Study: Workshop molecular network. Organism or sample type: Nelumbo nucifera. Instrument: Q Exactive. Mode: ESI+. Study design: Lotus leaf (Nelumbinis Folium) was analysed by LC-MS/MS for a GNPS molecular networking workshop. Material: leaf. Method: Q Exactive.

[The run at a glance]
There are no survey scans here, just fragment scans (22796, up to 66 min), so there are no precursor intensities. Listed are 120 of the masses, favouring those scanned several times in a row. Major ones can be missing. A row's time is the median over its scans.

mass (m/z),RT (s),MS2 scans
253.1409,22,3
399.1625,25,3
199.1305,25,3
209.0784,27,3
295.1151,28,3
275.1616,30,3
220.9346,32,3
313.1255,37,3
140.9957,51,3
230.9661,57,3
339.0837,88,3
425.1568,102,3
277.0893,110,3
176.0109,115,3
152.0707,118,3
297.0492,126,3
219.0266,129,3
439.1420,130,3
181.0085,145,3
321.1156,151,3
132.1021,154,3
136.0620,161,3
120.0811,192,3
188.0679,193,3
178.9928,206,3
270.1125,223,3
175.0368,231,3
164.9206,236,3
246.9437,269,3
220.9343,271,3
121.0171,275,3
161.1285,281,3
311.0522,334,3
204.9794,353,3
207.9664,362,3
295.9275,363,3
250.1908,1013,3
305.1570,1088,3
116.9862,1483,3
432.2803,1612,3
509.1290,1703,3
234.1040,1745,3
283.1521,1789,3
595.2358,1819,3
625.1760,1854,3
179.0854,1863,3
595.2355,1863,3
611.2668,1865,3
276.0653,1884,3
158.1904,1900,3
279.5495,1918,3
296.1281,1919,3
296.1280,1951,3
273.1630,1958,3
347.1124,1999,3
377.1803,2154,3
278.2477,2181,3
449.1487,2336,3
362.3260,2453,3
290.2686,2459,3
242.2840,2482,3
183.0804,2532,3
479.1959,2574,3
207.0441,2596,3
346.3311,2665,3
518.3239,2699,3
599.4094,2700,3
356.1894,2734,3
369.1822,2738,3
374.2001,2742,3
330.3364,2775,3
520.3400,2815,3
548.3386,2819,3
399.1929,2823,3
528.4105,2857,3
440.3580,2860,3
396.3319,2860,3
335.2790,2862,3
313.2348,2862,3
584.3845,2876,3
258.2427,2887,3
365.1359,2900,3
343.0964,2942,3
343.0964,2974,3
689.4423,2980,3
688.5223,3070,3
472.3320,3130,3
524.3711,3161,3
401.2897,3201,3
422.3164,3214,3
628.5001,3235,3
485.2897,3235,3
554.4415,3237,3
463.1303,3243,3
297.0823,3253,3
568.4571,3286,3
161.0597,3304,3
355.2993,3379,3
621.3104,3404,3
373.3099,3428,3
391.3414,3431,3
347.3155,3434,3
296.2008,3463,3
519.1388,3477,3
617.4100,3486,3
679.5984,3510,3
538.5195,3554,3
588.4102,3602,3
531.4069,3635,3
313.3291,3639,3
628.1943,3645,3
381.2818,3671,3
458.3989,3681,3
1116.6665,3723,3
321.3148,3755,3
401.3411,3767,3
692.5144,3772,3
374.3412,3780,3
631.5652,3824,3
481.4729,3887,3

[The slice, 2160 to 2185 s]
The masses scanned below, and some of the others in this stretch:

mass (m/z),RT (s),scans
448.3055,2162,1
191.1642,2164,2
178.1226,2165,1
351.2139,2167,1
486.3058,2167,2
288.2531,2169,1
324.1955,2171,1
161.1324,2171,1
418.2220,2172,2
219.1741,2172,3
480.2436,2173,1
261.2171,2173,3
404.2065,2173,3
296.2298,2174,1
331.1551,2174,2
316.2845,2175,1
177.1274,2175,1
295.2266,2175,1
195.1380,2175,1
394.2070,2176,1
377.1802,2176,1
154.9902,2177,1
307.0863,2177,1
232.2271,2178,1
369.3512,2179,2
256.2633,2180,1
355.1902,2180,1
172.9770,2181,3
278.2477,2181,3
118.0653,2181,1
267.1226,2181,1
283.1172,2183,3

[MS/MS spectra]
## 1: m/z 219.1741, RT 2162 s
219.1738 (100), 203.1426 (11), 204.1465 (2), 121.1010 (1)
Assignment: Composition C15H23O+; not identified further.
Fragment ions: 121.1010 C9H13+ (loss of C6H10O); 203.1426 C14H19O+ (loss of CH4); 219.1738 C15H23O+ precursor
Ranked candidates for C15H22O [M+H]+: 2,2,3,4,5,6,7-heptamethyl-4H-1-benzofuran, CC1=C2OC(C)(C)C(C)=C2C(C)C(C)=C1C (0.25); C=C(C)C1(CCC=C=O)CCC(C)=CC1C (0.07); 3,4,4a,8,8-pentamethyl-6,7-dihydro-5H-naphthalen-2-one, CC1=C(C)C2(C)CCCC(C)(C)C2=CC1=O (0.06); other (0.62)

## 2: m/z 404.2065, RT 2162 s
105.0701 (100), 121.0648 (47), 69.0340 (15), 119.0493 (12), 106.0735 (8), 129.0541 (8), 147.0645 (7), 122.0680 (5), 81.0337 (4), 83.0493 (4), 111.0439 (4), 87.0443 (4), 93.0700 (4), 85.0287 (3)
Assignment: Ion C22H30NO6+, likely [M+NH4]+ of C22H26O6; structure open.
Fragment ions: 69.0340 C4H5O+; 81.0337 C5H5O+; 105.0701 C8H9+; 119.0493 C8H7O+; 121.0648 C8H9O+; 129.0541 C6H9O3+; 147.0645 C6H11O4+
Ranked candidates for C22H26O6 [M+NH4]+: Cc1ccc(C2OC3COC(c4ccc(C)cc4)OC3C(C(O)CO)O2)cc1 (0.47); Cc1ccc(C2OCC(C(O)C(O)C3COC(c4ccc(C)cc4)O3)O2)cc1 (0.09); Cc1ccccc1C1OC2COC(c3ccccc3C)OC2C(C(O)CO)O1 (0.04); Cc1ccc(C2OCC(C3OC(c4ccc(C)cc4)OC3C(O)CO)O2)cc1 (0.03); other (0.37)

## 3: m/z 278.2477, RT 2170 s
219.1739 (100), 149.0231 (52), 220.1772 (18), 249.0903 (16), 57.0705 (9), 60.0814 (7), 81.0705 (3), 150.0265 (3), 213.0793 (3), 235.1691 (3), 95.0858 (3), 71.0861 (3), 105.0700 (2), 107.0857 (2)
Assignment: Tentative composition C18H32NO+. The call may need more than this one scan.
Fragment ions: 57.0705 C4H9+; 60.0814 C3H10N+; 219.1739 C15H23O+ (loss of C3H9N)

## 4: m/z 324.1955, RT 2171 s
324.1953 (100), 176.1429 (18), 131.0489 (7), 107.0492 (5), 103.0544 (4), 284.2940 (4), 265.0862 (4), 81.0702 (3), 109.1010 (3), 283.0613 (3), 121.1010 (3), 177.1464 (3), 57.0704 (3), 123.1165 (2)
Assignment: Tentative composition C21H26NO2+.
Fragment ions: 57.0704 C4H9+; 81.0702 C6H9+; 103.0544 C8H7+; 107.0492 C7H7O+; 109.1010 C8H13+; 121.1010 C9H13+; 123.1165 C9H15+; 131.0489 C9H7O+; 176.1429 C12H18N+; 324.1953 C21H26NO2+ precursor

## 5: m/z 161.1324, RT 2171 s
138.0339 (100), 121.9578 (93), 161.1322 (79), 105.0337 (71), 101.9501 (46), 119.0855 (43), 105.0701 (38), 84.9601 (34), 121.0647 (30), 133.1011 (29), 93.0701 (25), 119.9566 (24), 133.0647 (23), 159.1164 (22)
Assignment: Tentative composition C12H17+. May be an in-source fragment. Some main peaks are unassigned, so the spectrum may be mixed.

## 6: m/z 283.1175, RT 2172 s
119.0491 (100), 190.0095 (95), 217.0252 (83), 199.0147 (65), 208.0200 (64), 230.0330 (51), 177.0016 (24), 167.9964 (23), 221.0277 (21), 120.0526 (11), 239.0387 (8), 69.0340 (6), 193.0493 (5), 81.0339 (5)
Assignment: Tentative composition C14H19O6+. Some main peaks are unassigned, so the spectrum may be mixed.

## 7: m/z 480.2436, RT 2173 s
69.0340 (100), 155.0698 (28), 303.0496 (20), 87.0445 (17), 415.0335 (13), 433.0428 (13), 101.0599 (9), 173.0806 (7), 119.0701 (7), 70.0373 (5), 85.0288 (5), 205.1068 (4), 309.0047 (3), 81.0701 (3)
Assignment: Ion C21H38NO11+, likely [M+NH4]+ of C21H34O11; structure open. Class: Carboxylic acids and derivatives.
Fragment ions: 69.0340 C4H5O+; 85.0288 C4H5O2+; 87.0445 C4H7O2+; 101.0599 C5H9O2+; 119.0701 C5H11O3+; 155.0698 C8H11O3+; 173.0806 C8H13O4+; 205.1068 C9H17O5+
Ranked candidates for C21H34O11 [M+NH4]+: COC(=O)CC(C)OC(=O)CC(C)OC(=O)CC(C)OC(=O)CC(C)OC(=O)CC(C)O (in silico) (0.20); other (0.80)

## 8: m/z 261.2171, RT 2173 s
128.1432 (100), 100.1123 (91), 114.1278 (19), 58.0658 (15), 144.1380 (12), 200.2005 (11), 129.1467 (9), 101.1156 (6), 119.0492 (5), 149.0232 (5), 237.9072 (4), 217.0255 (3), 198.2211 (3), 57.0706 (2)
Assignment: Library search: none. Formula candidates: C13H29N2O3+, score 0.60. Under C13H29N2O3+: assigned product ions: 200.2005 C12H26NO+, 144.1380 C8H18NO+, 128.1432 C8H18N+, 119.0492 C8H7O+, 114.1278 C7H16N+, 100.1123 C6H14N+, 58.0658 C3H8N+.

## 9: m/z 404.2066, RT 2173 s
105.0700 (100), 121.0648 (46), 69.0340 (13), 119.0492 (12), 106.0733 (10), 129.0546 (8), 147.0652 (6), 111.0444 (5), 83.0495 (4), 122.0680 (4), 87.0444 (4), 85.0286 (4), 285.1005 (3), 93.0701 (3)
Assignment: Ion C22H30NO6+, likely [M+NH4]+ of C22H26O6; structure open.
Fragment ions: 69.0340 C4H5O+; 83.0495 C5H7O+; 105.0700 C8H9+; 111.0444 C6H7O2+; 119.0492 C8H7O+; 121.0648 C8H9O+; 129.0546 C6H9O3+; 147.0652 C6H11O4+
Ranked candidates for C22H26O6 [M+NH4]+: Cc1ccc(C2OC3COC(c4ccc(C)cc4)OC3C(C(O)CO)O2)cc1 (0.47); Cc1ccc(C2OCC(C(O)C(O)C3COC(c4ccc(C)cc4)O3)O2)cc1 (0.09); Cc1ccccc1C1OC2COC(c3ccccc3C)OC2C(C(O)CO)O1 (0.04); Cc1ccc(C2OCC(C3OC(c4ccc(C)cc4)OC3C(O)CO)O2)cc1 (0.03); other (0.37)

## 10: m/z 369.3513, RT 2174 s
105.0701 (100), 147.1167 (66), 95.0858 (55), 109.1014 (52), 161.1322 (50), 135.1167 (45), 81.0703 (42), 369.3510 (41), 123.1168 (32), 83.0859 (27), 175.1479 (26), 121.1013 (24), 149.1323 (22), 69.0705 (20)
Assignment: Composition C27H45+; not identified further. Class: Steroids and steroid derivatives.
Fragment ions: 69.0705 C5H9+; 81.0703 C6H9+; 83.0859 C6H11+; 95.0858 C7H11+; 105.0701 C8H9+; 109.1014 C8H13+; 121.1013 C9H13+; 123.1168 C9H15+; 135.1167 C10H15+; 147.1167 C11H15+; 149.1323 C11H17+; 161.1322 C12H17+; 175.1479 C13H19+; 369.3510 C27H45+ precursor

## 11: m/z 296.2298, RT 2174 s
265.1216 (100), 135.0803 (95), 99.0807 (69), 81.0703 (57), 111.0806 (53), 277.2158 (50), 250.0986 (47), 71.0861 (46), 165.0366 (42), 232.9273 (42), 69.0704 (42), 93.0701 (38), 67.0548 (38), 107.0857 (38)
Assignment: Composition C18H31O3+; not identified further. What was isolated is the M+1 isotope of that ion.

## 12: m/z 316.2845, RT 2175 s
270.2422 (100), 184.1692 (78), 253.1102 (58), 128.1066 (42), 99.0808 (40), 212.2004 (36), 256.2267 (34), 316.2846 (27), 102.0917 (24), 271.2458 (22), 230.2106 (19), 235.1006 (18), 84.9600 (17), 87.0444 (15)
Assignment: Composition C18H38NO3+; not identified further.
Fragment ions: 87.0444 C4H7O2+; 99.0808 C6H11O+; 102.0917 C5H12NO+; 128.1066 C7H14NO+; 184.1692 C11H22NO+; 212.2004 C13H26NO+; 256.2267 C15H30NO2+ (loss of C3H8O); 270.2422 C16H32NO2+ (loss of C2H6O); 316.2846 C18H38NO3+ precursor

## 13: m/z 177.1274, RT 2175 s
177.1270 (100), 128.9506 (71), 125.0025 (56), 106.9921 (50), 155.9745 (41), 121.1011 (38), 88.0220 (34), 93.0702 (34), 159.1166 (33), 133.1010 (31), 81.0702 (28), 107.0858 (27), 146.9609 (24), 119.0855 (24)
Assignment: Composition C12H17O+; not identified further.

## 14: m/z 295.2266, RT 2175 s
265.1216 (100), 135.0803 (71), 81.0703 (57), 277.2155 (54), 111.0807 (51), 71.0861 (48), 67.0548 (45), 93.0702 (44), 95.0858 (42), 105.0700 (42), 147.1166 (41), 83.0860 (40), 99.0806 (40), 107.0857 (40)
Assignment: Ion C18H31O3+, likely [M+H]+ of C18H30O3; structure open.
Fragment ions: 67.0548 C5H7+; 71.0861 C5H11+; 81.0703 C6H9+; 83.0860 C6H11+; 93.0702 C7H9+; 95.0858 C7H11+; 99.0806 C6H11O+; 105.0700 C8H9+; 107.0857 C8H11+; 111.0807 C7H11O+; 135.0803 C9H11O+; 147.1166 C11H15+; 277.2155 C18H29O2+ (loss of H2O)

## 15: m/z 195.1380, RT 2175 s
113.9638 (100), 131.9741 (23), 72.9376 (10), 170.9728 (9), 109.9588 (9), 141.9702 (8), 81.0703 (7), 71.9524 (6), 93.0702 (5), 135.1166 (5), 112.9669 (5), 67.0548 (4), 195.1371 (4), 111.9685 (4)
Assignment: Ion C12H19O2+, likely [M+H]+ of C12H18O2; structure open. Some main peaks are unassigned, so the spectrum may be mixed.

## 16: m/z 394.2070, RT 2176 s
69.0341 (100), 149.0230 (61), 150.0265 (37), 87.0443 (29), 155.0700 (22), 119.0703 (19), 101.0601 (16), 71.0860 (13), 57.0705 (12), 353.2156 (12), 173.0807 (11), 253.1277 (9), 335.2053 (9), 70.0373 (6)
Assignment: Composition C17H32NO9+; not identified further. Another ion of the same compound would help confirm this.
Fragment ions: 57.0705 C4H9+; 69.0341 C4H5O+; 71.0860 C5H11+; 87.0443 C4H7O2+; 101.0601 C5H9O2+; 119.0703 C5H11O3+; 149.0230 C8H5O3+; 155.0700 C8H11O3+; 173.0807 C8H13O4+; 253.1277 C10H21O7+

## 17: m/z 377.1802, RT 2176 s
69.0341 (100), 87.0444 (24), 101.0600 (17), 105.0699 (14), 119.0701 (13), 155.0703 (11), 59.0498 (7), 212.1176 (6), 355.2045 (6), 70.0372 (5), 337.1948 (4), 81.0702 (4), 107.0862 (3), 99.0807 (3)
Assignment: Ion C17H29O9+, likely [M+H]+ of C17H28O9; structure open. Class: Carboxylic acids and derivatives.
Fragment ions: 59.0498 C3H7O+; 69.0341 C4H5O+; 87.0444 C4H7O2+; 101.0600 C5H9O2+; 105.0699 C8H9+; 119.0701 C5H11O3+; 155.0703 C8H11O3+
Ranked candidates for C17H28O9 [M+H]+: COC(=O)CC(C)OC(=O)CC(C)OC(=O)CC(C)OC(=O)CC(C)O (in silico) (0.15); COC(C)CC(=O)OC(C)CC(=O)OC(C)CC(=O)OC(C)CC(=O)O (in silico) (0.03); other (0.82)

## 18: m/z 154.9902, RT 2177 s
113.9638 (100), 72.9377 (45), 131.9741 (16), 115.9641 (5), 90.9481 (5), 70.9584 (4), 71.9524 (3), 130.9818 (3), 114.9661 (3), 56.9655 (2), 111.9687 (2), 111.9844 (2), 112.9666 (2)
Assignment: Likely inorganic or metal-containing ion.

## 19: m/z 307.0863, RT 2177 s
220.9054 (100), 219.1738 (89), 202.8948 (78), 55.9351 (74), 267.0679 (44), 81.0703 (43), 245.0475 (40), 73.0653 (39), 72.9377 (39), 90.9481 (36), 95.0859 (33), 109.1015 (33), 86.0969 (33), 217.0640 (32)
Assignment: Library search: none. No formula scored well. Small ions: 109.1015 C8H13+, 95.0859 C7H11+, 86.0969 C5H12N+, 81.0703 C6H9+, 73.0653 C4H9O+.

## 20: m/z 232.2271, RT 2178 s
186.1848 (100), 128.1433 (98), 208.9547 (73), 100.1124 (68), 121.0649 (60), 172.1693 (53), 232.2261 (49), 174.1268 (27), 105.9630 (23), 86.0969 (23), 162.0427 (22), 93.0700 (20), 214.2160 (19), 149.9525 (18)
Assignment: Tentative composition C13H30NO2+.
Fragment ions: 86.0969 C5H12N+; 93.0700 C7H9+; 100.1124 C6H14N+; 128.1433 C8H18N+; 172.1693 C10H22NO+ (loss of C3H8O); 186.1848 C11H24NO+ (loss of C2H6O); 214.2160 C13H28NO+ (loss of H2O); 232.2261 C13H30NO2+ precursor

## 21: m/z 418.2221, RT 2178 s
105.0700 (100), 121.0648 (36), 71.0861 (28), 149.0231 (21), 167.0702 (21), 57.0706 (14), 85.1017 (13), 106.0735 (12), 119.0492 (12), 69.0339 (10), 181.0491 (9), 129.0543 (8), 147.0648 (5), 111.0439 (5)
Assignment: Tentative composition C23H32NO6+.
Fragment ions: 57.0706 C4H9+; 69.0339 C4H5O+; 71.0861 C5H11+; 85.1017 C6H13+; 105.0700 C8H9+; 111.0439 C6H7O2+; 119.0492 C8H7O+; 121.0648 C8H9O+; 129.0543 C6H9O3+; 147.0648 C6H11O4+; 149.0231 C8H5O3+; 167.0702 C9H11O3+; 181.0491 C9H9O4+

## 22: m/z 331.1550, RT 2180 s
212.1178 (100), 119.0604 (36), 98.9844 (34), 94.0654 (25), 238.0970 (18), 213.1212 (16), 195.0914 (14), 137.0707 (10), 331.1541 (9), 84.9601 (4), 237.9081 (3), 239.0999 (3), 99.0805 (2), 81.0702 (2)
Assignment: Tentative composition C20H19N4O+. Class: Benzene and substituted derivatives.
Fragment ions: 94.0654 C6H8N+; 119.0604 C7H7N2+; 137.0707 C7H9N2O+; 195.0914 C13H11N2+; 212.1178 C13H14N3+; 238.0970 C14H12N3O+ (loss of C6H7N); 331.1541 C20H19N4O+ precursor
Ranked candidates for C20H18N4O [M+H]+: 1-(N,N'-diphenylcarbamimidoyl)-3-phenylurea, O=C(NC(=Nc1ccccc1)Nc1ccccc1)Nc1ccccc1 (0.34); other (0.66)

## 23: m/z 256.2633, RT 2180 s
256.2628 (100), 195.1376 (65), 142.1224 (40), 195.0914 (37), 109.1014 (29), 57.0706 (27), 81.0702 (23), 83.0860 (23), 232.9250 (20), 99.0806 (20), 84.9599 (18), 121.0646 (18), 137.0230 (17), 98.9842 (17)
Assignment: Tentative composition C16H34NO+. A better scan would help confirm this.
Fragment ions: 57.0706 C4H9+; 81.0702 C6H9+; 83.0860 C6H11+; 99.0806 C6H11O+; 109.1014 C8H13+; 142.1224 C8H16NO+; 256.2628 C16H34NO+ precursor

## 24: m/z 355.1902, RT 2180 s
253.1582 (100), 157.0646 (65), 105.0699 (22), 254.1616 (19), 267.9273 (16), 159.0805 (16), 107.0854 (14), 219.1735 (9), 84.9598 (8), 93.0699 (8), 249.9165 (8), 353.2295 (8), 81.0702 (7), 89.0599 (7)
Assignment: Ion C22H27O4+, likely [M+H]+ of C22H26O4; structure open. Class: Steroids and steroid derivatives.
Fragment ions: 81.0702 C6H9+; 93.0699 C7H9+; 105.0699 C8H9+; 107.0854 C8H11+; 157.0646 C11H9O+; 159.0805 C11H11O+; 253.1582 C18H21O+
Ranked candidates for C22H26O4 [M+H]+: CC(=O)Oc1ccc2c(c1)CCC1C2=CCC2(C)C(OC(C)=O)CCC12 (0.22); other (0.78)

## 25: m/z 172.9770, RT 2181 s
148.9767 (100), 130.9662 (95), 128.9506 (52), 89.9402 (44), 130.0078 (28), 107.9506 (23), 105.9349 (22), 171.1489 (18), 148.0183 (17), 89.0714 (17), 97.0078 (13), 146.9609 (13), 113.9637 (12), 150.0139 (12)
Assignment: Likely inorganic or metal-containing ion.

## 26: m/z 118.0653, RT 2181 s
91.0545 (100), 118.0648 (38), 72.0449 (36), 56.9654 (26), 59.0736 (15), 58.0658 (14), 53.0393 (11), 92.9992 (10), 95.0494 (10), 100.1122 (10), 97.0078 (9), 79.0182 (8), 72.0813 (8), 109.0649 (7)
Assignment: Composition C8H8N+; not identified further.
Fragment ions: 53.0393 C4H5+ (loss of C4H3N); 91.0545 C7H7+ (loss of HCN); 118.0648 C8H8N+ precursor

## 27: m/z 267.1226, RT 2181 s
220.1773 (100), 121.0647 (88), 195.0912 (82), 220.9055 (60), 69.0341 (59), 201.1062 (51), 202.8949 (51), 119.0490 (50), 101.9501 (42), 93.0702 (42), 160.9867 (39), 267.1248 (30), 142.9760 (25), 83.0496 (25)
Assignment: Ion C14H19O5+, likely [M+H]+ of C14H18O5; structure open.

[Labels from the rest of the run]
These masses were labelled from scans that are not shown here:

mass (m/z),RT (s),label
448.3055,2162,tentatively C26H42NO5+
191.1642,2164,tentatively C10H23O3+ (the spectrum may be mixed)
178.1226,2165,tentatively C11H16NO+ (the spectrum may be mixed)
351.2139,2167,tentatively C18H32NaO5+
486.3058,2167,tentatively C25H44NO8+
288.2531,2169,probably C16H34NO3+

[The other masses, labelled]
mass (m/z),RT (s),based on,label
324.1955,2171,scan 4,tentatively C21H26NO2+
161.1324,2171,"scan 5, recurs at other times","tentatively C12H17+ (the spectrum may be mixed) (perhaps background, or a peak's tail)"
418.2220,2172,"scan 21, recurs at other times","tentatively C23H32NO6+ (perhaps background, or a peak's tail)"
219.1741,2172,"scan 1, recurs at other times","C15H23O+ (perhaps background, or a peak's tail)"
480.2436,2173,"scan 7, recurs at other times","probably C21H34O11 [M+NH4]+ (perhaps background, or a peak's tail)"
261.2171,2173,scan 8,unassigned
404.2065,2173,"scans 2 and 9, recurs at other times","probably C22H26O6 [M+NH4]+ (perhaps background, or a peak's tail)"
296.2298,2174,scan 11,perhaps an isotope peak of C18H31O3+
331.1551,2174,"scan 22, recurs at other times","tentatively C20H19N4O+ (perhaps background, or a peak's tail)"
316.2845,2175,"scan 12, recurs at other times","C18H38NO3+ (perhaps background, or a peak's tail)"
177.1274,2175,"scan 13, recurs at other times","probably C12H17O+ (perhaps background, or a peak's tail)"
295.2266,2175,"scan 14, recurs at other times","probably C18H30O3 [M+H]+ (perhaps background, or a peak's tail)"
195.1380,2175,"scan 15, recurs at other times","probably C12H18O2 [M+H]+ (the spectrum may be mixed) (perhaps background, or a peak's tail)"
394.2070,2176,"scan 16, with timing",probably [M+NH4]+ of the molecule that gives 377.1802 (C17H28O9)
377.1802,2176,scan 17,probably C17H28O9 [M+H]+
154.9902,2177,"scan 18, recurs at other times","probably an inorganic or metal-containing ion (perhaps background, or a peak's tail)"
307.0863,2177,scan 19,unassigned
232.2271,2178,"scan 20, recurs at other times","tentatively C13H30NO2+ (perhaps background, or a peak's tail)"
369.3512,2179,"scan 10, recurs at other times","C27H45+ (perhaps background, or a peak's tail)"
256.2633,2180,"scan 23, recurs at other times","tentatively C16H34NO+ (perhaps background, or a peak's tail)"
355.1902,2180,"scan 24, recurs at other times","probably C22H26O4 [M+H]+ (perhaps background, or a peak's tail)"
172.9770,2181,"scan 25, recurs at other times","probably an inorganic or metal-containing ion (perhaps background, or a peak's tail)"
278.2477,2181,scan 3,tentatively C18H32NO+
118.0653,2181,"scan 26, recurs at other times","C8H8N+ (perhaps background, or a peak's tail)"
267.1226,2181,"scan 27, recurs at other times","probably C14H18O5 [M+H]+ (perhaps background, or a peak's tail)"
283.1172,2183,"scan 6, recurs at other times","tentatively C14H19O6+ (the spectrum may be mixed) (perhaps background, or a peak's tail)"

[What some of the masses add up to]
- At 2176 s, 2 masses probably come from one molecule, C17H28O9: 377.1802 [M+H]+ and 394.2070 [M+NH4]+.